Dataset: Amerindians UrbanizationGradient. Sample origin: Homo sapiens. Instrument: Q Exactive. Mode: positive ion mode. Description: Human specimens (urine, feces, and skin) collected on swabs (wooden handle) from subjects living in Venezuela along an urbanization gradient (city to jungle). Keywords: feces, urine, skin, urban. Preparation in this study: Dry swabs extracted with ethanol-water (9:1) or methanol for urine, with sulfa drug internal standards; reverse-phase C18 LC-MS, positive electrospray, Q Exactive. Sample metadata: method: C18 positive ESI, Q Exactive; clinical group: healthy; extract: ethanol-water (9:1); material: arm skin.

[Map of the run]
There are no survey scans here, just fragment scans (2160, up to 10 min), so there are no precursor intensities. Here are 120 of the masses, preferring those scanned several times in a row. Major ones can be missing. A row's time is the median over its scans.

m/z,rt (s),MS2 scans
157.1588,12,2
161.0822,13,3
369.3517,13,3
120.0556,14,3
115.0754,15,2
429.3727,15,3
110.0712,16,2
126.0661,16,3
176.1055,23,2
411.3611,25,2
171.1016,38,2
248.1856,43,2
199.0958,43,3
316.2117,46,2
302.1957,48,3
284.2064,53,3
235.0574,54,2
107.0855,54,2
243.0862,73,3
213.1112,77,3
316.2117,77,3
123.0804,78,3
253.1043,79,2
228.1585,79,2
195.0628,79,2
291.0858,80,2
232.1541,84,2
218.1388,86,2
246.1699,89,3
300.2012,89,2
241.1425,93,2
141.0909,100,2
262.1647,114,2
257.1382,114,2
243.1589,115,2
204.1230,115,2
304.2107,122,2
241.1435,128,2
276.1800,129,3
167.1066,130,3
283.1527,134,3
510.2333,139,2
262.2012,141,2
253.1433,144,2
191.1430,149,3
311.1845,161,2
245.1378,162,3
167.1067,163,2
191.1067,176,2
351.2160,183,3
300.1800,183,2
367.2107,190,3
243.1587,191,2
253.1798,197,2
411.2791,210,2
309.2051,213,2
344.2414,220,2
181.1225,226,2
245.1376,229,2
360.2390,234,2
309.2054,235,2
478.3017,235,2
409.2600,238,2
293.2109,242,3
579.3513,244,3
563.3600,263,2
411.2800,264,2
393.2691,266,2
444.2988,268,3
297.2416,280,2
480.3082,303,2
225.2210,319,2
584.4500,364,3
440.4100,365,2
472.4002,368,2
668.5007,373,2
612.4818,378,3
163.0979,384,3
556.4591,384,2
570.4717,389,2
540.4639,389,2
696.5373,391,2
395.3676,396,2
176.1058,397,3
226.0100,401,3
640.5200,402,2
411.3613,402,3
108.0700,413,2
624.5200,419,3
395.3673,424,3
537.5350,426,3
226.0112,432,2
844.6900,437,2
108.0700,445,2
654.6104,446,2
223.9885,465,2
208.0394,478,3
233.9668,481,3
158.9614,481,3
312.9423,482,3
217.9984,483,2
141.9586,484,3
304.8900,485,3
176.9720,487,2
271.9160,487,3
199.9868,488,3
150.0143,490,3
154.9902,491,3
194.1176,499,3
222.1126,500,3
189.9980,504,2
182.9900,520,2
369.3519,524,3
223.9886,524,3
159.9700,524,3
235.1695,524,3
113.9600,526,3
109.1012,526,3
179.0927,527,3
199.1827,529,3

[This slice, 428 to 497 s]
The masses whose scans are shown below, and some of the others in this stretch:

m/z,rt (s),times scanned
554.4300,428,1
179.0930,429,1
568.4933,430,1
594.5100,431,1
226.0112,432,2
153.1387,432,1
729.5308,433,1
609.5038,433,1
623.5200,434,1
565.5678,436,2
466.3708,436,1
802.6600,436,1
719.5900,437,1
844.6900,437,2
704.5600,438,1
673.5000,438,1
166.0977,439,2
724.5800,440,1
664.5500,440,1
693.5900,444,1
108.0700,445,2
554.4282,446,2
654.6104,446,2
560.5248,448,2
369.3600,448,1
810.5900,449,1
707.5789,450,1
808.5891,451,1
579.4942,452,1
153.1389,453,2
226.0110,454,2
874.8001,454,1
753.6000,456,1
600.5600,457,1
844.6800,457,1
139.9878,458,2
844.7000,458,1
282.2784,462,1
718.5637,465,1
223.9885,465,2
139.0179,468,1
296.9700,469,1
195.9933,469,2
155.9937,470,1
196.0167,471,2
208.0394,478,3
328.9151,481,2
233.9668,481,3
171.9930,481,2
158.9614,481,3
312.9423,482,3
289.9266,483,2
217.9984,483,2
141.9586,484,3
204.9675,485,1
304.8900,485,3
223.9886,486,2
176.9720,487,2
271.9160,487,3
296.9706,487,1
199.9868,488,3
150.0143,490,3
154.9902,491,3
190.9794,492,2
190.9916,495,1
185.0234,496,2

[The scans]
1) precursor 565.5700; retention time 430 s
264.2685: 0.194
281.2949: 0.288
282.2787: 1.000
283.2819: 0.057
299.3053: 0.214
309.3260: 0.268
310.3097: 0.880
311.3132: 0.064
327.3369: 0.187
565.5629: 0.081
[M+H]+ of C36H72N2O2; probably N-[2-(hexadecanoylamino)ethyl]octadecanamide, CCCCCCCCCCCCCCCCCC(=O)NCCNC(=O)CCCCCCCCCCCCCCC or a near isomer.
Fragment ions:
  565.5629 C36H73N2O2+ precursor
  327.3369 C20H43N2O+
  310.3097 C20H40NO+
  309.3260 C20H41N2+
  299.3053 C18H39N2O+
  282.2787 C18H36NO+
  281.2949 C18H37N2+
  264.2685 C18H34N+

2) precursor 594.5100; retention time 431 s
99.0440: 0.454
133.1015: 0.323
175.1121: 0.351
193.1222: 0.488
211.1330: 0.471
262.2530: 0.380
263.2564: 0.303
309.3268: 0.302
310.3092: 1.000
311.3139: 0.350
Tentative composition C36H68NO5+. This scan alone may not settle the call.
Fragment ions:
  310.3092 C20H40NO+
  262.2530 C18H32N+
  211.1330 C12H19O3+
  193.1222 C12H17O2+
  175.1121 C12H15O+
  99.0440 C5H7O2+

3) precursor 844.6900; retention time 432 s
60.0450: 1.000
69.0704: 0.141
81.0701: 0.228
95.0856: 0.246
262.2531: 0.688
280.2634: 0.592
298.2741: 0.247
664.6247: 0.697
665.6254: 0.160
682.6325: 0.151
Tentatively the lipid HexCer 42:1;O4 (C48H93NO10, [M+H]+).
Fragment ions:
  682.6325 C42H84NO5+
  664.6247 C42H82NO4+
  298.2741 C18H36NO2+
  280.2634 C18H34NO+
  262.2531 C18H32N+
  95.0856 C7H11+
  81.0701 C6H9+
  69.0704 C5H9+
  60.0450 C2H6NO+

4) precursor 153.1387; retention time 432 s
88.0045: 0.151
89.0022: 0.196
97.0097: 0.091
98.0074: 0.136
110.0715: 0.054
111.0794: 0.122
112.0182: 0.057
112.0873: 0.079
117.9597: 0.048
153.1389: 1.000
Tentative composition C9H17N2+. Another ion of the same compound would help confirm this.

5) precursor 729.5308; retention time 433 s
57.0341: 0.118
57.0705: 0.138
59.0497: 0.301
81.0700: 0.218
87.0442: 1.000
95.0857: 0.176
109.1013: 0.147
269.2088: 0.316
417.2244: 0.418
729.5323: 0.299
Small ions: 109.1013 C8H13+, 95.0857 C7H11+, 87.0442 C4H7O2+, 81.0700 C6H9+, 59.0497 C3H7O+, 57.0705 C4H9+, 57.0341 C3H5O+.

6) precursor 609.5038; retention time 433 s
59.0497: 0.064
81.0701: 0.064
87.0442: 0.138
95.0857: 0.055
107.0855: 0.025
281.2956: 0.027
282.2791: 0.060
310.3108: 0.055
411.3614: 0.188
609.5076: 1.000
Small ions: 107.0855 C8H11+, 95.0857 C7H11+, 87.0442 C4H7O2+, 81.0701 C6H9+, 59.0497 C3H7O+.

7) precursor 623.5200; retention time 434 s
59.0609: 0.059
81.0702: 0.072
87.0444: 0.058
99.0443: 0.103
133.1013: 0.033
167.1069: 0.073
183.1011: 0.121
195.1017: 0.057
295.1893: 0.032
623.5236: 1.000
Tentative composition C36H72NaO6+. Another ion of the same compound would help confirm this.
Fragment ions:
  623.5236 C36H72NaO6+ precursor
  195.1017 C11H15O3+
  183.1011 C10H15O3+
  167.1069 C10H15O2+
  99.0443 C5H7O2+
  87.0444 C4H7O2+
  81.0702 C6H9+

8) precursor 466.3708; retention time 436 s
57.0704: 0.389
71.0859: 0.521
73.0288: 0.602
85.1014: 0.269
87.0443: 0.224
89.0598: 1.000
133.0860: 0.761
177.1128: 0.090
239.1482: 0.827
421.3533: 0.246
Tentative composition C24H52NO7+. This scan alone may not settle the call.
Fragment ions:
  421.3533 C23H49O6+
  239.1482 C10H23O6+
  87.0443 C4H7O2+
  85.1014 C6H13+
  73.0288 C3H5O2+
  71.0859 C5H11+
  57.0704 C4H9+

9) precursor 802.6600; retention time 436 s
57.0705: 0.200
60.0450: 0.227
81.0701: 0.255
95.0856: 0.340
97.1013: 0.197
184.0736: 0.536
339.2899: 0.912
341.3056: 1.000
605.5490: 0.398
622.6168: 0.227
Small ions: 97.1013 C7H13+, 95.0856 C7H11+, 81.0701 C6H9+, 60.0450 C2H6NO+, 57.0705 C4H9+.

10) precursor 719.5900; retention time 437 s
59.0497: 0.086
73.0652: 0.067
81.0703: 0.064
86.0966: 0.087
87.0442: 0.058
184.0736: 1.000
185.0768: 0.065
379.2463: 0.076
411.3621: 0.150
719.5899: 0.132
Small ions: 87.0442 C4H7O2+, 86.0966 C5H12N+, 81.0703 C6H9+, 73.0652 C4H9O+, 59.0497 C3H7O+.

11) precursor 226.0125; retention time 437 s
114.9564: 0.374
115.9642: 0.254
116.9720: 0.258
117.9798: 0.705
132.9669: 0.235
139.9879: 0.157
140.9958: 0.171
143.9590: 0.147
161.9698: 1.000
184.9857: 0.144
Likely inorganic or metal-containing ion.

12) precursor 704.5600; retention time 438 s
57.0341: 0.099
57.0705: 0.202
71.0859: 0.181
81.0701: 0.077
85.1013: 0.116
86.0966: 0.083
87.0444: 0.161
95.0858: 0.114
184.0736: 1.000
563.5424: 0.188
Tentative composition C39H79NO7P+.
Fragment ions:
  563.5424 C37H71O3+
  184.0736 C5H15NO4P+
  95.0858 C7H11+
  87.0444 C4H7O2+
  86.0966 C5H12N+
  85.1013 C6H13+
  81.0701 C6H9+
  71.0859 C5H11+
  57.0705 C4H9+
  57.0341 C3H5O+

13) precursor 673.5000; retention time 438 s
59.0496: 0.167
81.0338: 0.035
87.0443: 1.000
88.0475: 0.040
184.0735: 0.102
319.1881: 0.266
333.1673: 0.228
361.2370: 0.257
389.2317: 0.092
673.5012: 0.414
Small ions: 87.0443 C4H7O2+, 59.0496 C3H7O+. Formula candidates: C36H69N2O9+ 0.09.

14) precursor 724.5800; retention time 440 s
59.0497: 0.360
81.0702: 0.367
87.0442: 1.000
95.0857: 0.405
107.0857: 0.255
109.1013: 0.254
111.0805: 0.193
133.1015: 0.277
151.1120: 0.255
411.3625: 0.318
Small ions: 109.1013 C8H13+, 107.0857 C8H11+, 95.0857 C7H11+, 87.0442 C4H7O2+, 81.0702 C6H9+, 59.0497 C3H7O+.

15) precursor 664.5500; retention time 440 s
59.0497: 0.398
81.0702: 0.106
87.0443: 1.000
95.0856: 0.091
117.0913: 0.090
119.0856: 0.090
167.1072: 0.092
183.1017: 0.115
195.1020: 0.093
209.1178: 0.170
Formula candidates: C40H74NO6+ 0.82. The first would be C40H70O6 as [M+NH4]+. Under C40H74NO6+: peaks explained: 209.1178 C12H17O3+, 195.1020 C11H15O3+, 183.1017 C10H15O3+, 167.1072 C10H15O2+, 119.0856 C9H11+, 117.0913 C6H13O2+, 95.0856 C7H11+, 87.0443 C4H7O2+, 81.0702 C6H9+, 59.0497 C3H7O+.

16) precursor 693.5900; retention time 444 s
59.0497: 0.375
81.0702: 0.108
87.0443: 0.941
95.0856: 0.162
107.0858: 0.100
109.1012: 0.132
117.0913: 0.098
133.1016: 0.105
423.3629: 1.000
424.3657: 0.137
Small ions: 117.0913 C6H13O2+, 109.1012 C8H13+, 107.0858 C8H11+, 95.0856 C7H11+, 87.0443 C4H7O2+, 81.0702 C6H9+, 59.0497 C3H7O+.

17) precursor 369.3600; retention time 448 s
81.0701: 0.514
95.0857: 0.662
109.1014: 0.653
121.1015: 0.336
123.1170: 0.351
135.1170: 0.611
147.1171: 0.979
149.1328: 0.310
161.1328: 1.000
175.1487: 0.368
Small ions: 161.1328 C12H17+, 149.1328 C11H17+, 147.1171 C11H15+, 135.1170 C10H15+, 123.1170 C9H15+, 109.1014 C8H13+, 95.0857 C7H11+, 81.0701 C6H9+.

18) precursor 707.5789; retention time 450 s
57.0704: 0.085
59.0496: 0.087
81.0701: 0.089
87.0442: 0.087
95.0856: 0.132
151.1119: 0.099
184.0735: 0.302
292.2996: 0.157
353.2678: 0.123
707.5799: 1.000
Small ions: 95.0856 C7H11+, 87.0442 C4H7O2+, 81.0701 C6H9+, 59.0496 C3H7O+, 57.0704 C4H9+.

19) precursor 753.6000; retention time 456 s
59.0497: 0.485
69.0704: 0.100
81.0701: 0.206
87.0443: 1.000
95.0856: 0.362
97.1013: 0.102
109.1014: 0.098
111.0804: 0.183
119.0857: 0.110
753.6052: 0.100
Small ions: 119.0857 C9H11+, 109.1014 C8H13+, 97.1013 C7H13+, 95.0856 C7H11+, 87.0443 C4H7O2+, 81.0701 C6H9+, 69.0704 C5H9+, 59.0497 C3H7O+. Formula candidates: C48H81O6+ 0.26; C43H81N2O8+ 0.20.

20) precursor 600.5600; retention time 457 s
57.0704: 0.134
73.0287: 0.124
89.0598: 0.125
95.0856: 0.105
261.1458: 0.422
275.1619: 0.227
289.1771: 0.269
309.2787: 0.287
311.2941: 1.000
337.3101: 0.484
Small ions: 95.0856 C7H11+, 89.0598 C4H9O2+, 73.0287 C3H5O2+, 57.0704 C4H9+.

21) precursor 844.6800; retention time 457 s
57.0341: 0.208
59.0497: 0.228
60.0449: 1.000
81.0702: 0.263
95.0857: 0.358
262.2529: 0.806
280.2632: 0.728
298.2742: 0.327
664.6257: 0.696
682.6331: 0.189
Tentative composition C48H95NO8P+. This spectrum alone may not be enough to confirm it.
Fragment ions:
  682.6331 C42H84NO5+
  664.6257 C42H82NO4+
  298.2742 C18H36NO2+
  280.2632 C18H34NO+
  262.2529 C18H32N+
  95.0857 C7H11+
  81.0702 C6H9+
  60.0449 C2H6NO+
  59.0497 C3H7O+
  57.0341 C3H5O+

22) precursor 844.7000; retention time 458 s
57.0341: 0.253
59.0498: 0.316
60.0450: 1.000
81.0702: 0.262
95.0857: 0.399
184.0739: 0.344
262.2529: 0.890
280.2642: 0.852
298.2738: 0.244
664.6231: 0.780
Small ions: 95.0857 C7H11+, 81.0702 C6H9+, 60.0450 C2H6NO+, 59.0498 C3H7O+, 57.0341 C3H5O+.

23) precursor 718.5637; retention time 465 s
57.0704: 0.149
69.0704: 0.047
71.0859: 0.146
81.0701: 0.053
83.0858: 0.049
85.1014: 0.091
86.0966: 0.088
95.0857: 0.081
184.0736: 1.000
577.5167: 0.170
Small ions: 95.0857 C7H11+, 86.0966 C5H12N+, 85.1014 C6H13+, 81.0701 C6H9+, 71.0859 C5H11+, 57.0704 C4H9+.

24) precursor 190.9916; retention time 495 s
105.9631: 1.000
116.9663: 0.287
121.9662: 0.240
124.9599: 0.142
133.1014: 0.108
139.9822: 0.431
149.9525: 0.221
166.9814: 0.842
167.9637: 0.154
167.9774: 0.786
Likely inorganic or metal-containing ion.

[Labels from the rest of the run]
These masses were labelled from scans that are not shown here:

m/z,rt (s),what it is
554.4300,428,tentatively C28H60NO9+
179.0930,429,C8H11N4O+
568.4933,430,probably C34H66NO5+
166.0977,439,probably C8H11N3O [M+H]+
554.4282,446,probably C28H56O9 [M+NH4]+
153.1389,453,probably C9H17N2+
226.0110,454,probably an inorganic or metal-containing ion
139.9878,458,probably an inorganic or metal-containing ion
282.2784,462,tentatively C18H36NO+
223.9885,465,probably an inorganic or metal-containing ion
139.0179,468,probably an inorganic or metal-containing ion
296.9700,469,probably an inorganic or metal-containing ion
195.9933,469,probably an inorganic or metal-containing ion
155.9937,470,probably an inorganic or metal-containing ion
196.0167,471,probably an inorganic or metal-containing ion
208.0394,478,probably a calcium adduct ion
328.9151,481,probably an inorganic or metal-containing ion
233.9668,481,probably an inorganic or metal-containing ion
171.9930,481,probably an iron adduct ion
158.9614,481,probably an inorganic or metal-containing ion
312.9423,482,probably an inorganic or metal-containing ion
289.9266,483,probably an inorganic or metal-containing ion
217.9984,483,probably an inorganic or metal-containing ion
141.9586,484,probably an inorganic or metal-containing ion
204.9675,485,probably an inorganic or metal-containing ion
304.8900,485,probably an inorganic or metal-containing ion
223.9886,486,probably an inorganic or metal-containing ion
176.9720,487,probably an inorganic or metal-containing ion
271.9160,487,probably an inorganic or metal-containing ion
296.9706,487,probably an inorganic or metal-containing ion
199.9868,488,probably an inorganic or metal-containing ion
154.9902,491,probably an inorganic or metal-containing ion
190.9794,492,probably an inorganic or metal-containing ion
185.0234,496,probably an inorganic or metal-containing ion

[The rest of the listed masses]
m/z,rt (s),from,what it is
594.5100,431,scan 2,tentatively C36H68NO5+
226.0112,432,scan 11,probably an inorganic or metal-containing ion
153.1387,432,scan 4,tentatively C9H17N2+
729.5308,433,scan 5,unknown
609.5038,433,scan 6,unknown
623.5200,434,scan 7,tentatively C36H72NaO6+
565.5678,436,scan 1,"likely N-[2-(hexadecanoylamino)ethyl]octadecanamide or an isomer, C36H72N2O2 [M+H]+, usually a lab contaminant"
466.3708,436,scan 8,tentatively C24H52NO7+
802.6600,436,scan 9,unknown
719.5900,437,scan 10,unknown
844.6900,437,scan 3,"tentatively HexCer 42:1;O4, C48H93NO10 [M+H]+"
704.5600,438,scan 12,tentatively C39H79NO7P+
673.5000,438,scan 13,unknown
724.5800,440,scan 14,unknown
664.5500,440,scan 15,unknown
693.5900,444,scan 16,unknown
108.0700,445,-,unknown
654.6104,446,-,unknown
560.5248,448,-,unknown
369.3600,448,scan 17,unknown
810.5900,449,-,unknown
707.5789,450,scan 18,unknown
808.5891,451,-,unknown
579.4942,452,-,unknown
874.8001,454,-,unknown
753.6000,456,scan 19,unknown
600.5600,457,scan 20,unknown
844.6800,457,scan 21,tentatively C48H95NO8P+
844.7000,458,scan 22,unknown
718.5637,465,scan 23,unknown
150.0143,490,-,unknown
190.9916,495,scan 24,probably an inorganic or metal-containing ion